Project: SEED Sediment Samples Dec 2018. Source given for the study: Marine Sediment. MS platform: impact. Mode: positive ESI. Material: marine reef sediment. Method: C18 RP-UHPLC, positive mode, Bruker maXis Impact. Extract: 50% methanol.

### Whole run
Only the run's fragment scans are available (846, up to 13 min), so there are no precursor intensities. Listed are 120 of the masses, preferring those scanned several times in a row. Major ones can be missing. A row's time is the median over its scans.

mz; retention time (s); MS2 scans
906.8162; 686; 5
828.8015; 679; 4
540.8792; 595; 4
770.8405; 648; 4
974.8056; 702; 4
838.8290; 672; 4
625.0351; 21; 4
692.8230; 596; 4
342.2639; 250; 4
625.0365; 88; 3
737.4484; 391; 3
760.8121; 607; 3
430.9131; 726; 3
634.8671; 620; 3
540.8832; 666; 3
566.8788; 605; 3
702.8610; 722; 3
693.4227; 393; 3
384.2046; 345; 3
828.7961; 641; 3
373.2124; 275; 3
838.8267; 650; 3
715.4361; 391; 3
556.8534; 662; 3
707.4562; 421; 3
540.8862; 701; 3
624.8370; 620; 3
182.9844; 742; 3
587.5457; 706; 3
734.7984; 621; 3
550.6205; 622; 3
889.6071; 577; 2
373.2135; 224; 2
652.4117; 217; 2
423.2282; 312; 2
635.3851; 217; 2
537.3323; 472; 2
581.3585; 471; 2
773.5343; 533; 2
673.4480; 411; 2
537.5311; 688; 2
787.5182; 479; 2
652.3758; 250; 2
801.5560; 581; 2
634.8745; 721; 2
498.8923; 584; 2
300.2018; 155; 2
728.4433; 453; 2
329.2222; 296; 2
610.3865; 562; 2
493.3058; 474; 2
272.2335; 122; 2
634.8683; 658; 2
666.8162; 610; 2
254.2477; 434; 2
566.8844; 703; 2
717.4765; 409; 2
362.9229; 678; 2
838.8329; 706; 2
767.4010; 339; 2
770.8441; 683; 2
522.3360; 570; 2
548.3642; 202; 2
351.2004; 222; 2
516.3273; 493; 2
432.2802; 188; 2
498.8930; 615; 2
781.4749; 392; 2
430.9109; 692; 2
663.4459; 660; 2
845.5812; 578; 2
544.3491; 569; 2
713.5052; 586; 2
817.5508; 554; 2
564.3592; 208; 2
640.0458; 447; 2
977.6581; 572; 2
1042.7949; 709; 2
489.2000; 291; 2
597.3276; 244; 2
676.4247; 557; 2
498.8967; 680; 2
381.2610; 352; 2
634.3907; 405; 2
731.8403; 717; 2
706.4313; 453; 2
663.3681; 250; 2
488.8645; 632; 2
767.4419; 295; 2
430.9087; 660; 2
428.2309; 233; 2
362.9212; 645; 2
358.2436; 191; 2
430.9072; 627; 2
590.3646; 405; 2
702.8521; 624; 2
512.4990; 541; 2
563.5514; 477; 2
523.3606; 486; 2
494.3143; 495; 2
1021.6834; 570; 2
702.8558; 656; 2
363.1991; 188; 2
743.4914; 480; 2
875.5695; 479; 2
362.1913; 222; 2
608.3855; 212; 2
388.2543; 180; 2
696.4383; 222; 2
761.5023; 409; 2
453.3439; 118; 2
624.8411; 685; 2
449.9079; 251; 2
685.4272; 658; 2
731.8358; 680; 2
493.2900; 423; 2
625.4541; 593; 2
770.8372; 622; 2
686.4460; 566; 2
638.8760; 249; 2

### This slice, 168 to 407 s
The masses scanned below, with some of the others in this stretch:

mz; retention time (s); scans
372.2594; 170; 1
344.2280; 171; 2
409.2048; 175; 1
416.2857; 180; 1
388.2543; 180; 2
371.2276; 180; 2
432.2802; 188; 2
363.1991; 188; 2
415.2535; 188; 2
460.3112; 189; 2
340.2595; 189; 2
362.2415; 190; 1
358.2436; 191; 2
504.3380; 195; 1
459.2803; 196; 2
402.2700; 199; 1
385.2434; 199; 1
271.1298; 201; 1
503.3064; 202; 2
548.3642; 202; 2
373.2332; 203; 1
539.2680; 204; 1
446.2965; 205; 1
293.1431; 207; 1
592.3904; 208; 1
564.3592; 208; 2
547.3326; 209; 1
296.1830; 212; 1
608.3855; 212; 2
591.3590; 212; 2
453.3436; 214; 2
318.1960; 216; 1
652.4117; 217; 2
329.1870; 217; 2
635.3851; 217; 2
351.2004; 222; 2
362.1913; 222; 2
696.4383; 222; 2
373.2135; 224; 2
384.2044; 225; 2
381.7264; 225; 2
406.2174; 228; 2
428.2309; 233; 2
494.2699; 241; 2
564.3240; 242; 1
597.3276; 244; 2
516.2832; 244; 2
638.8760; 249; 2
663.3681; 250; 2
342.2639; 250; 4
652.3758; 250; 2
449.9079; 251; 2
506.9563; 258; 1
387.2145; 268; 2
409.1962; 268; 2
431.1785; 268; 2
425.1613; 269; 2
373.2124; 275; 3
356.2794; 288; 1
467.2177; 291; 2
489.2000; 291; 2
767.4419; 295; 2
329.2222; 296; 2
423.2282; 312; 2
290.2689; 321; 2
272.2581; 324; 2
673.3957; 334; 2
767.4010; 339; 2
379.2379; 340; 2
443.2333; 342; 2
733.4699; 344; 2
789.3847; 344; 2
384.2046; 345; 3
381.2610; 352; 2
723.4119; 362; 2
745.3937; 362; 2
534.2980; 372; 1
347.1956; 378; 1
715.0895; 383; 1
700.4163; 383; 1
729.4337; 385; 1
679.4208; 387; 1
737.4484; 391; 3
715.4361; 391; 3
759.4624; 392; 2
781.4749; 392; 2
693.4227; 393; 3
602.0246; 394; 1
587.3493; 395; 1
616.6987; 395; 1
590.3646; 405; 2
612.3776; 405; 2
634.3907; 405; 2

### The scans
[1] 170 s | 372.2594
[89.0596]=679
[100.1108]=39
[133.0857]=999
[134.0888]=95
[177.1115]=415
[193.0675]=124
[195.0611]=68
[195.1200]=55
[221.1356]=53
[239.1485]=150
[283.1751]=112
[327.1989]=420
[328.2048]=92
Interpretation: Ion C16H38NO8+, likely [M+NH4]+ of C16H34O8; structure open. Confidence 0.86.
Assigned peaks:
327.1989 = C14H31O8+
283.1751 = C12H27O7+
239.1485 = C10H23O6+
177.1115 = C8H17O4+
133.0857 = C6H13O3+
89.0596 = C4H9O2+

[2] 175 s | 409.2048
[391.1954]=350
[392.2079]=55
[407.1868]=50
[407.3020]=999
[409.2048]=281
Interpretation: Tentative composition C23H29N4OS+. This scan alone may not settle the call. Some main peaks are unassigned, so the spectrum may be mixed.

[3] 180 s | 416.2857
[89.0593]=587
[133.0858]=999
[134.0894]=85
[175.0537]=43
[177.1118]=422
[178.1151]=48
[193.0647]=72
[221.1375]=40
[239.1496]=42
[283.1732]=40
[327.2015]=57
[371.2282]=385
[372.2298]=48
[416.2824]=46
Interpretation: Ion C18H42NO9+, likely [M+NH4]+ of C18H38O9; structure open. Confidence 0.83.
Possible structures for C18H38O9 [M+NH4]+ (probability):
41% 3,6,9,12,15,18,21,24-octaoxahexacosan-1-ol, CCOCCOCCOCCOCCOCCOCCOCCOCCO
59% not listed
Assigned peaks:
416.2824 = C18H42NO9+ precursor
177.1118 = C8H17O4+
133.0858 = C6H13O3+
89.0593 = C4H9O2+

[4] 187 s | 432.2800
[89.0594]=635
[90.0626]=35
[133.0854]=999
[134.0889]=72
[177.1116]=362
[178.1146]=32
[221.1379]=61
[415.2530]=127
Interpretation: Likely Nonaethylene glycol, OCCOCCOCCOCCOCCOCCOCCOCCOCCO (C18H38O10, [M+NH4]+). Confidence 0.87. Likely class: Organooxygen compounds.
Possible structures for C18H38O10 [M+NH4]+ (probability):
87% Nonaethylene glycol, OCCOCCOCCOCCOCCOCCOCCOCCOCCO
13% not listed
Assigned peaks:
415.2530 = C18H39O10+
221.1379 = C10H21O5+ (*CCOCCOCCOCCOCCO)
177.1116 = C8H17O4+ (*CCOCCOCCOCCO)
133.0854 = C6H13O3+ (*CCOCCOCCO)
89.0594 = C4H9O2+ (*CCOCCO)

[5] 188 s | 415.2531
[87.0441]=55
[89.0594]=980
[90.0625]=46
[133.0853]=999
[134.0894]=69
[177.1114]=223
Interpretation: Elutes with scan 4, and together they fit one molecule, C18H38O10, as [M+NH4]+ there and [M+H]+ here. [M+H]+, C18H38O10, OCCOCCOCCOCCOCCOCCOCCOCCOCCO, Nonaethylene glycol [level 2] No standard was run, so an isomer is possible.
Assigned peaks:
177.1114 = C8H17O4+ (*CCOCCOCCOCCO)
133.0853 = C6H13O3+ (*CCOCCOCCO)
89.0594 = C4H9O2+ (*CCOCCO)
87.0441 = C4H7O2+

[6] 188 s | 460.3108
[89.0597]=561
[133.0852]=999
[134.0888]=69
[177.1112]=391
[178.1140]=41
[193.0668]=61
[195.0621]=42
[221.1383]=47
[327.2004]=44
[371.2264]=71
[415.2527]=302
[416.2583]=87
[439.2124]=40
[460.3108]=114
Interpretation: Tentatively PEG-10EO, CCOCCOCCOCCOCCOCCOCCOCCOCCOCCO (C20H42O10, [M+NH4]+). Confidence 0.54.
Possible structures for C20H42O10 [M+NH4]+ (probability):
54% PEG-10EO, CCOCCOCCOCCOCCOCCOCCOCCOCCOCCO
46% not listed
Assigned peaks:
460.3108 = C20H46NO10+ precursor
415.2527 = C18H39O10+
371.2264 = C16H35O9+
327.2004 = C14H31O8+
221.1383 = C10H21O5+
177.1112 = C8H17O4+
133.0852 = C6H13O3+
89.0597 = C4H9O2+

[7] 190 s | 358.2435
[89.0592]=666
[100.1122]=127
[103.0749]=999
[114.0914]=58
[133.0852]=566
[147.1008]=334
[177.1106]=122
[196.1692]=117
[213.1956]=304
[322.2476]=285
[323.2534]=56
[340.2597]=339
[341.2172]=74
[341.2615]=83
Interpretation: Tentatively COCCOCCOCCOCCOCCOCCOCCO (C15H32O8, [M+NH4]+). Confidence 0.61. Likely class: Organooxygen compounds.
Possible structures for C15H32O8 [M+NH4]+ (probability):
61% COCCOCCOCCOCCOCCOCCOCCO
39% not listed
Assigned peaks:
196.1692 = C12H22NO+
177.1106 = C8H17O4+
147.1008 = C7H15O3+
133.0852 = C6H13O3+
103.0749 = C5H11O2+
89.0592 = C4H9O2+

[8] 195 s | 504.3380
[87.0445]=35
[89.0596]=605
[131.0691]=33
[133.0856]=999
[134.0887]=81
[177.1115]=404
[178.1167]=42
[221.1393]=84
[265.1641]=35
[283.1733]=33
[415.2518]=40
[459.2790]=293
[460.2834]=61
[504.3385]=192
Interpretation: Tentatively CCOCCOCCOCCOCCOCCOCCOCCOCCOCCOCCO (C22H46O11, [M+NH4]+). Confidence 0.63. Likely class: Organooxygen compounds.
Possible structures for C22H46O11 [M+NH4]+ (probability):
63% CCOCCOCCOCCOCCOCCOCCOCCOCCOCCOCCO
3% OCCOCCOCCOCCOCCCCOCCOCCOCCOCCOCCO
34% not listed
Assigned peaks:
504.3385 = C22H50NO11+ precursor
459.2790 = C20H43O11+
415.2518 = C18H39O10+
177.1115 = C8H17O4+
133.0856 = C6H13O3+
89.0596 = C4H9O2+

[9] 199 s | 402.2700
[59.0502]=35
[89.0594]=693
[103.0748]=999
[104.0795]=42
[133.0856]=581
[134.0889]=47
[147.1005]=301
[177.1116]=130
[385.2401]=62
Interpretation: Likely COCCOCCOCCOCCOCCOCCOCCOCCO (C17H36O9, [M+NH4]+). Confidence 0.77. Likely class: Organooxygen compounds.
Possible structures for C17H36O9 [M+NH4]+ (probability):
77% COCCOCCOCCOCCOCCOCCOCCOCCO
23% not listed
Assigned peaks:
177.1116 = C8H17O4+
147.1005 = C7H15O3+ (*CCOCCOCCOC)
133.0856 = C6H13O3+
103.0748 = C5H11O2+ (*CCOCCOC)
89.0594 = C4H9O2+

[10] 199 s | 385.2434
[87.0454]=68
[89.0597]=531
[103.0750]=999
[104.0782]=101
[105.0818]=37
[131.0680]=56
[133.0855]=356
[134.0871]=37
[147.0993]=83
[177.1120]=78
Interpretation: Elutes with scan 9, and together they fit one molecule, C17H36O9, as [M+NH4]+ there and [M+H]+ here. Tentatively COCCOCCOCCOCCOCCOCCOCCOCCO (C17H36O9, [M+H]+). Confidence 0.67.
Possible structures for C17H36O9 [M+H]+ (probability):
67% COCCOCCOCCOCCOCCOCCOCCOCCO
33% not listed
Assigned peaks:
177.1120 = C8H17O4+
133.0855 = C6H13O3+
103.0750 = C5H11O2+
89.0597 = C4H9O2+

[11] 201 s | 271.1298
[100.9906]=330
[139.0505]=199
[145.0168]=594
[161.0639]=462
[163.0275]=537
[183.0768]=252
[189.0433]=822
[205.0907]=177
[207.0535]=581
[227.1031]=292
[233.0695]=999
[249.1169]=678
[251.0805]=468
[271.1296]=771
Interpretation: Likely calcium adduct ion: CaC9H24N2O3Na+. Confidence 0.55.

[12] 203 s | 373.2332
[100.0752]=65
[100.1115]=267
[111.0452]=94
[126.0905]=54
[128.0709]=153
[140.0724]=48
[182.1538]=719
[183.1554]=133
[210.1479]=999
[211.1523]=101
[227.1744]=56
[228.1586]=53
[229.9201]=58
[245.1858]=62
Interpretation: Likely O=C(O)CCCCC(=O)NCCCCCCNC(=O)CCCCC(=O)O (C18H32N2O6, [M+H]+). Confidence 0.77.
Possible structures for C18H32N2O6 [M+H]+ (probability):
77% O=C(O)CCCCC(=O)NCCCCCCNC(=O)CCCCC(=O)O
23% not listed
Assigned peaks:
245.1858 = C12H25N2O3+ (*NCCCCCCNC(=O)CCCCC(=O)O)
228.1586 = C12H22NO3+ (*CCCCCCNC(=O)CCCCC(=O)O)
227.1744 = C12H23N2O2+
210.1479 = C12H20NO2+
182.1538 = C11H20NO+
128.0709 = C6H10NO2+
126.0905 = C7H12NO+
100.1115 = C6H14N+
100.0752 = C5H10NO+

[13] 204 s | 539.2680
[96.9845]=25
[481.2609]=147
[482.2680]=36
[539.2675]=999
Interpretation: Tentative composition C34H41ClNaO2+. Confidence 0.78.
Assigned peaks:
539.2675 = C34H41ClNaO2+ precursor
96.9845 = C5H2Cl+

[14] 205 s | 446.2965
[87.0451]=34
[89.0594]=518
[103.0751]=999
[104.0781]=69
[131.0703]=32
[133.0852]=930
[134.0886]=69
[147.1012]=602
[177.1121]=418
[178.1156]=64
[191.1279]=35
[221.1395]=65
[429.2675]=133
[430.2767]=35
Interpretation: Likely nonaethylene glycol monomethyl ether, COCCOCCOCCOCCOCCOCCOCCOCCOCCO (C19H40O10, [M+NH4]+). Confidence 0.73.
Possible structures for C19H40O10 [M+NH4]+ (probability):
73% nonaethylene glycol monomethyl ether, COCCOCCOCCOCCOCCOCCOCCOCCOCCO
27% not listed
Assigned peaks:
429.2675 = C19H41O10+
177.1121 = C8H17O4+
147.1012 = C7H15O3+ (*CCOCCOCCOC)
133.0852 = C6H13O3+
103.0751 = C5H11O2+ (*CCOCCOC)
89.0594 = C4H9O2+

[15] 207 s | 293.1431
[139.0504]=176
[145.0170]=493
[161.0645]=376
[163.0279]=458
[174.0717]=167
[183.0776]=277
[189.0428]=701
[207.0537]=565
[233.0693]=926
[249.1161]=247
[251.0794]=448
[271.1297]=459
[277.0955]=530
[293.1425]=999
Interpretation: Likely calcium adduct ion: CaC15H25O3+. Confidence 0.55.

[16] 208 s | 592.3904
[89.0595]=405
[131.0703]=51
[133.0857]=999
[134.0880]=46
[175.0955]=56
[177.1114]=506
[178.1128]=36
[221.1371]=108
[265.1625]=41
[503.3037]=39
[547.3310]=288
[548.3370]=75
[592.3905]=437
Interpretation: Ion C26H58NO13+, likely [M+NH4]+ of C26H54O13; structure open. Confidence 0.76. Likely class: Organooxygen compounds.
Possible structures for C26H54O13 [M+NH4]+ (probability):
43% CCOCCOCCOCCOCCOCCOCCOCCOCCOCCOCCOCCOCCO
5% OCCOCCOCCOCCOCCOCCCCOCCOCCOCCOCCOCCOCCO
52% not listed
Assigned peaks:
592.3905 = C26H58NO13+ precursor
547.3310 = C24H51O13+
221.1371 = C10H21O5+
177.1114 = C8H17O4+
175.0955 = C8H15O4+
133.0857 = C6H13O3+
131.0703 = C6H11O3+
89.0595 = C4H9O2+

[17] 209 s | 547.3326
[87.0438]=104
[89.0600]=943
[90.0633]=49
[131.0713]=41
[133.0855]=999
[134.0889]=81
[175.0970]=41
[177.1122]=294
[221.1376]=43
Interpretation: Likely dodecaethylene glycol, OCCOCCOCCOCCOCCOCCOCCOCCOCCOCCOCCOCCO (C24H50O13, [M+H]+). Confidence 0.83. Likely class: Organooxygen compounds.
Possible structures for C24H50O13 [M+H]+ (probability):
83% dodecaethylene glycol, OCCOCCOCCOCCOCCOCCOCCOCCOCCOCCOCCOCCO
17% not listed
Assigned peaks:
221.1376 = C10H21O5+ (*CCOCCOCCOCCOCCO)
177.1122 = C8H17O4+ (*CCOCCOCCOCCO)
133.0855 = C6H13O3+ (*CCOCCOCCO)
89.0600 = C4H9O2+ (*CCOCCO)
87.0438 = C4H7O2+

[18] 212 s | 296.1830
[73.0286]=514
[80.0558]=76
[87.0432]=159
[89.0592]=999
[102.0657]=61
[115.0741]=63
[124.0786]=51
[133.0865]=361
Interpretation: Fragments with one fitting formula: 102.0657 C3H8N3O+, 89.0592 C4H9O2+, 87.0432 C4H7O2+, 73.0286 C3H5O2+. Often a marker: 89.0592 (polyethylene glycol unit); isomers are possible. Formula: undetermined. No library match.

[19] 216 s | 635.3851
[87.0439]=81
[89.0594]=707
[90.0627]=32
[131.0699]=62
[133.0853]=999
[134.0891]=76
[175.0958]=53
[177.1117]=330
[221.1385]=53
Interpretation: Likely HO-PEG14-OH, OCCOCCOCCOCCOCCOCCOCCOCCOCCOCCOCCOCCOCCOCCO (C28H58O15, [M+H]+). Confidence 0.82.
Possible structures for C28H58O15 [M+H]+ (probability):
82% HO-PEG14-OH, OCCOCCOCCOCCOCCOCCOCCOCCOCCOCCOCCOCCOCCOCCO
18% not listed
Assigned peaks:
221.1385 = C10H21O5+ (*CCOCCOCCOCCOCCO)
177.1117 = C8H17O4+ (*CCOCCOCCOCCO)
175.0958 = C8H15O4+
133.0853 = C6H13O3+ (*CCOCCOCCO)
131.0699 = C6H11O3+
89.0594 = C4H9O2+ (*CCOCCO)
87.0439 = C4H7O2+

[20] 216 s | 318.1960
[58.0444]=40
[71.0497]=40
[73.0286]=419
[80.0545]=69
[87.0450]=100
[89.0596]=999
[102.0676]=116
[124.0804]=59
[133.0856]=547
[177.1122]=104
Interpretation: Fragments with one fitting formula: 89.0596 C4H9O2+, 73.0286 C3H5O2+. Often a marker: 89.0596 (polyethylene glycol unit); isomers are possible. Formula: undetermined. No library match.

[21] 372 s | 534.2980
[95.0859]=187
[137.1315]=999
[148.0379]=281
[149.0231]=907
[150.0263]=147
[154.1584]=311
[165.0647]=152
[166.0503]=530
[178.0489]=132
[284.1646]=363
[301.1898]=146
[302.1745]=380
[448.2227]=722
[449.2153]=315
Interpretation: Fragments with one fitting formula: 154.1584 C10H20N+, 137.1315 C10H17+. Formula: undetermined. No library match.

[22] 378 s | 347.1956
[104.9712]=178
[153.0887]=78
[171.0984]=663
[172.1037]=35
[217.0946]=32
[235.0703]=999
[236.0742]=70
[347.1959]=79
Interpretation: Tentative composition C15H33NaO5P+. Confidence 0.82.
Assigned peaks:
347.1959 = C15H33NaO5P+ precursor
235.0703 = C7H17NaO5P+
153.0887 = C7H14NaO2+
104.9712 = H3NaO3P+

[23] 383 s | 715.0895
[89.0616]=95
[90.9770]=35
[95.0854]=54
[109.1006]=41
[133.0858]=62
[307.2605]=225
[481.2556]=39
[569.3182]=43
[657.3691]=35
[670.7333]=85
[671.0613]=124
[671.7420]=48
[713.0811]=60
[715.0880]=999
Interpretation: Fragments with one fitting formula: 133.0858 C6H13O3+, 109.1006 C8H13+, 95.0854 C7H11+. Often a marker: 133.0858 (polyethylene glycol unit); isomers are possible. Formula: undetermined. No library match.

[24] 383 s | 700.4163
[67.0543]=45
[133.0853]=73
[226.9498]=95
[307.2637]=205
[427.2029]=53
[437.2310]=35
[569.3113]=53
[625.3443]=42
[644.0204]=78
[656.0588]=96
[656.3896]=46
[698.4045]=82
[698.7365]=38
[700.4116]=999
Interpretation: Fragments with one fitting formula: 133.0853 C6H13O3+, 67.0543 C5H7+. Often a marker: 133.0853 (polyethylene glycol unit); isomers are possible. Formula: undetermined. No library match.

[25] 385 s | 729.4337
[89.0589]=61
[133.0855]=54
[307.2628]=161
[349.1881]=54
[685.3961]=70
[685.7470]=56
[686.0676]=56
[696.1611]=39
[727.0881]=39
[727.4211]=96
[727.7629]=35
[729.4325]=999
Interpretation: Fragments with one fitting formula: 133.0855 C6H13O3+, 89.0589 C4H9O2+. Often a marker: 133.0855 (polyethylene glycol unit), 89.0589 (polyethylene glycol unit); isomers are possible. Formula: undetermined. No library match.

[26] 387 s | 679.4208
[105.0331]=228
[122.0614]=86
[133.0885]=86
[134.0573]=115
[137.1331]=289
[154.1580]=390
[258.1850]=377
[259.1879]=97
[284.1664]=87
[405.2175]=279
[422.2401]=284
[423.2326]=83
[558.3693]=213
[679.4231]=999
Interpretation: Ion C42H55N4O4+, likely [M+H]+ of C42H54N4O4; structure open. This scan alone may not settle the call. Confidence 0.72.
Assigned peaks:
679.4231 = C42H55N4O4+ precursor
405.2175 = C28H27N3+•
258.1850 = C17H24NO+
154.1580 = C10H20N+
105.0331 = C7H5O+

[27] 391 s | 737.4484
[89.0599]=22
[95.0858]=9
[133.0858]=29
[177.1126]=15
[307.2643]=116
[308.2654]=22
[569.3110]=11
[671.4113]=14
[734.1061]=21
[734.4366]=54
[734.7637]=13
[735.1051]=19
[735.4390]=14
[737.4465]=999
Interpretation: Fragments with one fitting formula: 133.0858 C6H13O3+, 89.0599 C4H9O2+. Often a marker: 133.0858 (polyethylene glycol unit), 89.0599 (polyethylene glycol unit); isomers are possible. Formula: undetermined. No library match.

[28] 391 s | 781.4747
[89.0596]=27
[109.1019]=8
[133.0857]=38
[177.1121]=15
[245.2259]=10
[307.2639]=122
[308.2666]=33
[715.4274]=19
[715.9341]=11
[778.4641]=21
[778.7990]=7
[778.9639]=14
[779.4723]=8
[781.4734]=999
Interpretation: Tentative composition C42H69O13+. This scan alone may not settle the call.

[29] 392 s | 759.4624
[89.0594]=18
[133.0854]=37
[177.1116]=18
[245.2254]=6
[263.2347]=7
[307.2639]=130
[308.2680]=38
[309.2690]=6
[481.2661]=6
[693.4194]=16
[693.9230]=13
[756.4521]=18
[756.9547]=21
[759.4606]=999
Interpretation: Fragments with one fitting formula: 133.0854 C6H13O3+, 89.0594 C4H9O2+. Often a marker: 133.0854 (polyethylene glycol unit); isomers are possible. Formula: undetermined. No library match.

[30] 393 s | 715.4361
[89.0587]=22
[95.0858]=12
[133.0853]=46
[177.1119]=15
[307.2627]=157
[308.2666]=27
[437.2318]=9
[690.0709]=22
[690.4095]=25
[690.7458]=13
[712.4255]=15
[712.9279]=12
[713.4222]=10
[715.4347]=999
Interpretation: Fragments with one fitting formula: 133.0853 C6H13O3+, 95.0858 C7H11+. Often a marker: 133.0853 (polyethylene glycol unit); isomers are possible. Formula: undetermined. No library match.

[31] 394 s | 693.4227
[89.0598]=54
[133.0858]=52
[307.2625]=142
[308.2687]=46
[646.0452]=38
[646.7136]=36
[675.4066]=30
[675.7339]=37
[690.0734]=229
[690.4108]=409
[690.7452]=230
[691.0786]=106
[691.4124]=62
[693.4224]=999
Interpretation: Fragments with one fitting formula: 133.0858 C6H13O3+, 89.0598 C4H9O2+. Formula: undetermined. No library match.

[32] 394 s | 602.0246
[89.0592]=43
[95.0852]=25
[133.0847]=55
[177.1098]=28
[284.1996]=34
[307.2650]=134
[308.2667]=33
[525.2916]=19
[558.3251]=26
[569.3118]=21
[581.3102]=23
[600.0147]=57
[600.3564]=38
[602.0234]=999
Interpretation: Fragments with one fitting formula: 95.0852 C7H11+, 89.0592 C4H9O2+. Often a marker: 89.0592 (polyethylene glycol unit); isomers are possible. Formula: undetermined. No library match.

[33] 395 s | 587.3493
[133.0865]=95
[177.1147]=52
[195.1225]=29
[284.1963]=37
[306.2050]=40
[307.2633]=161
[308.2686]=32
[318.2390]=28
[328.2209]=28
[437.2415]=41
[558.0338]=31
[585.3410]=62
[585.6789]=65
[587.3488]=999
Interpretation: Formula: undetermined. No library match.

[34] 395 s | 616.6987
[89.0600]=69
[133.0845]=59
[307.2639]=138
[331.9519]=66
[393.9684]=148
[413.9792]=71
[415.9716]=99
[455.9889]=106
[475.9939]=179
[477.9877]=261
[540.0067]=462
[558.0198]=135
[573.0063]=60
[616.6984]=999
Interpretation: Fragments with one fitting formula: 89.0600 C4H9O2+. Often a marker: 89.0600 (polyethylene glycol unit); isomers are possible. Formula: undetermined. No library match.

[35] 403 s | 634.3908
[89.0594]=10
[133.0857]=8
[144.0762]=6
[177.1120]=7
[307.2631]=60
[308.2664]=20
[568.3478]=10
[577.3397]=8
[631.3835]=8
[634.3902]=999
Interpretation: Fragments with one fitting formula: 144.0762 C5H10N3O2+, 133.0857 C6H13O3+, 89.0594 C4H9O2+. Often a marker: 89.0594 (polyethylene glycol unit); isomers are possible. Formula: undetermined. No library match.

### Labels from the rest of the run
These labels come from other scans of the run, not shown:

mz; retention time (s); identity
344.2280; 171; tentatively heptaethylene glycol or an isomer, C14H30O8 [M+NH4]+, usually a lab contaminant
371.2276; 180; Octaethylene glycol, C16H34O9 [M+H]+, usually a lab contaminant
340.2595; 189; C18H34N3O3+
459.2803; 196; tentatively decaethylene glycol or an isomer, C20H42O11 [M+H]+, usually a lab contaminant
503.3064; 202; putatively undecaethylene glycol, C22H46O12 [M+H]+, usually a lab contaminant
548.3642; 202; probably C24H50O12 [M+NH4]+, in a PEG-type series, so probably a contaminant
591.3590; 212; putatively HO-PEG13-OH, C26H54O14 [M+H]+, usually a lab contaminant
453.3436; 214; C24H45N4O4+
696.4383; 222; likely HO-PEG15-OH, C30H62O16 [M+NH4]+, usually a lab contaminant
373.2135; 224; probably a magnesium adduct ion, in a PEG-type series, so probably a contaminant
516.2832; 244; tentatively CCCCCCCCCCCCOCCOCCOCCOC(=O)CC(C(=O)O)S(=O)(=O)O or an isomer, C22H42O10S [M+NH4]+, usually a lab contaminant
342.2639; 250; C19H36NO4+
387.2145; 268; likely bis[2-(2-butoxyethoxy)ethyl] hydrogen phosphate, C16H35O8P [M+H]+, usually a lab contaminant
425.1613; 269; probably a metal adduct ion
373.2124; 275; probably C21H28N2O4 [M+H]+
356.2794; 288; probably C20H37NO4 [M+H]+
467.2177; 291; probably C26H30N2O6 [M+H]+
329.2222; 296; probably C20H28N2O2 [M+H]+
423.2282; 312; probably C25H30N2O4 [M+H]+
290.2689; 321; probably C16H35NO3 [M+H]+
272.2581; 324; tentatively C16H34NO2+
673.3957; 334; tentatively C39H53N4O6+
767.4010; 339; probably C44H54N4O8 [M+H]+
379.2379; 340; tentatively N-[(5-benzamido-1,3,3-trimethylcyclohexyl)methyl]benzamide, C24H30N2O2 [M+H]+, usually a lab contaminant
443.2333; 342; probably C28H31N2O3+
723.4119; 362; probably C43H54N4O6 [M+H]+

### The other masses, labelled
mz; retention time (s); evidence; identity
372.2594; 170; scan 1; probably C16H34O8 [M+NH4]+, in a PEG-type series, so probably a contaminant
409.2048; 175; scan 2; tentatively C23H29N4OS+ (the spectrum may be mixed)
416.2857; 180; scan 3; probably C18H38O9 [M+NH4]+, in a PEG-type series, so probably a contaminant
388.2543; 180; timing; probably [M+NH4]+ of the molecule that gives 371.2276 (Octaethylene glycol), usually a lab contaminant
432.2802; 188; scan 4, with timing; probably [M+NH4]+ of the molecule that gives 415.2535 (putatively Nonaethylene glycol), usually a lab contaminant
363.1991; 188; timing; probably [M+Na]+ of the molecule that gives 358.2436 (tentatively COCCOCCOCCOCCOCCOCCOCCO), usually a lab contaminant
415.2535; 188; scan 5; putatively Nonaethylene glycol, C18H38O10 [M+H]+, usually a lab contaminant
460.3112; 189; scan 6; tentatively PEG-10EO, C20H42O10 [M+NH4]+, usually a lab contaminant
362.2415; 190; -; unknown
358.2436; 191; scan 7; tentatively COCCOCCOCCOCCOCCOCCOCCO, C15H32O8 [M+NH4]+, usually a lab contaminant
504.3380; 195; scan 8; tentatively CCOCCOCCOCCOCCOCCOCCOCCOCCOCCOCCO, C22H46O11 [M+NH4]+, usually a lab contaminant
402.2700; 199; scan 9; likely COCCOCCOCCOCCOCCOCCOCCOCCO, C17H36O9 [M+NH4]+, usually a lab contaminant
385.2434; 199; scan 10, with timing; probably [M+H]+ of the molecule that gives 402.2700 (likely COCCOCCOCCOCCOCCOCCOCCOCCO), usually a lab contaminant
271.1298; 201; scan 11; probably a calcium adduct ion
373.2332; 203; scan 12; likely O=C(O)CCCCC(=O)NCCCCCCNC(=O)CCCCC(=O)O, C18H32N2O6 [M+H]+, usually a lab contaminant
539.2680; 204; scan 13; tentatively C34H41ClNaO2+
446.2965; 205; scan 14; likely nonaethylene glycol monomethyl ether, C19H40O10 [M+NH4]+, usually a lab contaminant
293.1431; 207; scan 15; probably a calcium adduct ion
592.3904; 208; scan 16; probably C26H54O13 [M+NH4]+, in a PEG-type series, so probably a contaminant
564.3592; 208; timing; probably [M+NH4]+ of the molecule that gives 547.3326 (likely dodecaethylene glycol), usually a lab contaminant
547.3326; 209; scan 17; likely dodecaethylene glycol, C24H50O13 [M+H]+, usually a lab contaminant
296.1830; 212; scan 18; unknown
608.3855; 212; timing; probably [M+NH4]+ of the molecule that gives 591.3590 (putatively HO-PEG13-OH), usually a lab contaminant
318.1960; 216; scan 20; unknown
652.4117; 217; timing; probably [M+NH4]+ of the molecule that gives 635.3851 (likely HO-PEG14-OH), usually a lab contaminant
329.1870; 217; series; probably a PEG-type polymer or detergent, one of a series 44.026 Da apart in neutral mass
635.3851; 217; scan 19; likely HO-PEG14-OH, C28H58O15 [M+H]+, usually a lab contaminant
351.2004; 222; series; probably a PEG-type polymer or detergent, one of a series 44.026 Da apart in neutral mass
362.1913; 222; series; probably a PEG-type polymer or detergent, one of a series 44.026 Da apart in neutral mass
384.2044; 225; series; probably a PEG-type polymer or detergent, one of a series 44.026 Da apart in neutral mass
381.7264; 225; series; probably a PEG-type polymer or detergent, one of a series 44.026 Da apart in neutral mass
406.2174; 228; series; probably a PEG-type polymer or detergent, one of a series 44.026 Da apart in neutral mass
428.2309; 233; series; probably a PEG-type polymer or detergent, one of a series 44.026 Da apart in neutral mass
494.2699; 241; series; probably a PEG-type polymer or detergent, one of a series 44.026 Da apart in neutral mass
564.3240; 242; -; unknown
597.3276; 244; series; probably a PEG-type polymer or detergent, one of a series 44.026 Da apart in neutral mass
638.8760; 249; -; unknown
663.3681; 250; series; probably a PEG-type polymer or detergent, one of a series 44.026 Da apart in neutral mass
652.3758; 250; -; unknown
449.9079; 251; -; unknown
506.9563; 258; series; probably a PEG-type polymer or detergent, one of a series 44.026 Da apart in neutral mass
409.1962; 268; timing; probably [M+Na]+ of the molecule that gives 387.2145 (C16H35O8P), usually a lab contaminant
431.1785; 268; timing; probably [M+2Na-H]+ of the molecule that gives 387.2145 (C16H35O8P), usually a lab contaminant
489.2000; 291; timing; probably [M+Na]+ of the molecule that gives 467.2177 (C26H30N2O6)
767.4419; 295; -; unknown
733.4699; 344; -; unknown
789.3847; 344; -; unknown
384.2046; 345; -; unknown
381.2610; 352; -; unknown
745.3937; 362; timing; probably [M+Na]+ of the molecule that gives 723.4119 (C43H54N4O6)
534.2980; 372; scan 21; unknown
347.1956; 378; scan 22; tentatively C15H33NaO5P+
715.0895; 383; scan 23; unknown
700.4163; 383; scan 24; unknown
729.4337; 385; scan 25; unknown
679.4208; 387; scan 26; probably C42H54N4O4 [M+H]+
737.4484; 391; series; probably a PEG-type polymer or detergent, one of a series 44.026 Da apart in neutral mass
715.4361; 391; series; probably a PEG-type polymer or detergent, one of a series 44.026 Da apart in neutral mass
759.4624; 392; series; probably a PEG-type polymer or detergent, one of a series 44.026 Da apart in neutral mass
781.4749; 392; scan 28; tentatively C42H69O13+, in a PEG-type series, so probably a contaminant
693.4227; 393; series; probably a PEG-type polymer or detergent, one of a series 44.026 Da apart in neutral mass
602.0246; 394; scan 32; unknown
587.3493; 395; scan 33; unknown
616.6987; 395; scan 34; unknown
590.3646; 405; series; probably a PEG-type polymer or detergent, one of a series 44.026 Da apart in neutral mass
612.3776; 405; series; probably a PEG-type polymer or detergent, one of a series 44.026 Da apart in neutral mass
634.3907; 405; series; probably a PEG-type polymer or detergent, one of a series 44.026 Da apart in neutral mass

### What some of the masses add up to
- At 180 s, 2 masses probably come from one molecule, Octaethylene glycol (C16H34O9), usually a lab contaminant: 371.2276 [M+H]+ and 388.2543 [M+NH4]+.
- At 188 s, 2 masses probably come from one molecule, putatively Nonaethylene glycol (C18H38O10), usually a lab contaminant: 415.2535 [M+H]+ and 432.2802 [M+NH4]+.
- At 191 s, 2 masses probably come from one molecule, tentatively COCCOCCOCCOCCOCCOCCOCCO (C15H32O8), usually a lab contaminant: 358.2436 [M+NH4]+ and 363.1991 [M+Na]+.
- At 199 s, 2 masses probably come from one molecule, likely COCCOCCOCCOCCOCCOCCOCCOCCO (C17H36O9), usually a lab contaminant: 402.2700 [M+NH4]+ and 385.2434 [M+H]+.
- At 209 s, 2 masses probably come from one molecule, likely dodecaethylene glycol (C24H50O13), usually a lab contaminant: 547.3326 [M+H]+ and 564.3592 [M+NH4]+.
- At 212 s, 2 masses probably come from one molecule, putatively HO-PEG13-OH (C26H54O14), usually a lab contaminant: 591.3590 [M+H]+ and 608.3855 [M+NH4]+.
- At 217 s, 2 masses probably come from one molecule, likely HO-PEG14-OH (C28H58O15), usually a lab contaminant: 635.3851 [M+H]+ and 652.4117 [M+NH4]+.
- At 268 s, 3 masses probably come from one molecule, likely bis[2-(2-butoxyethoxy)ethyl] hydrogen phosphate (C16H35O8P), usually a lab contaminant: 387.2145 [M+H]+, 409.1962 [M+Na]+ and 431.1785 [M+2Na-H]+.
- At 291 s, 2 masses probably come from one molecule, C26H30N2O6: 467.2177 [M+H]+ and 489.2000 [M+Na]+.
- At 362 s, 2 masses probably come from one molecule, C43H54N4O6: 723.4119 [M+H]+ and 745.3937 [M+Na]+.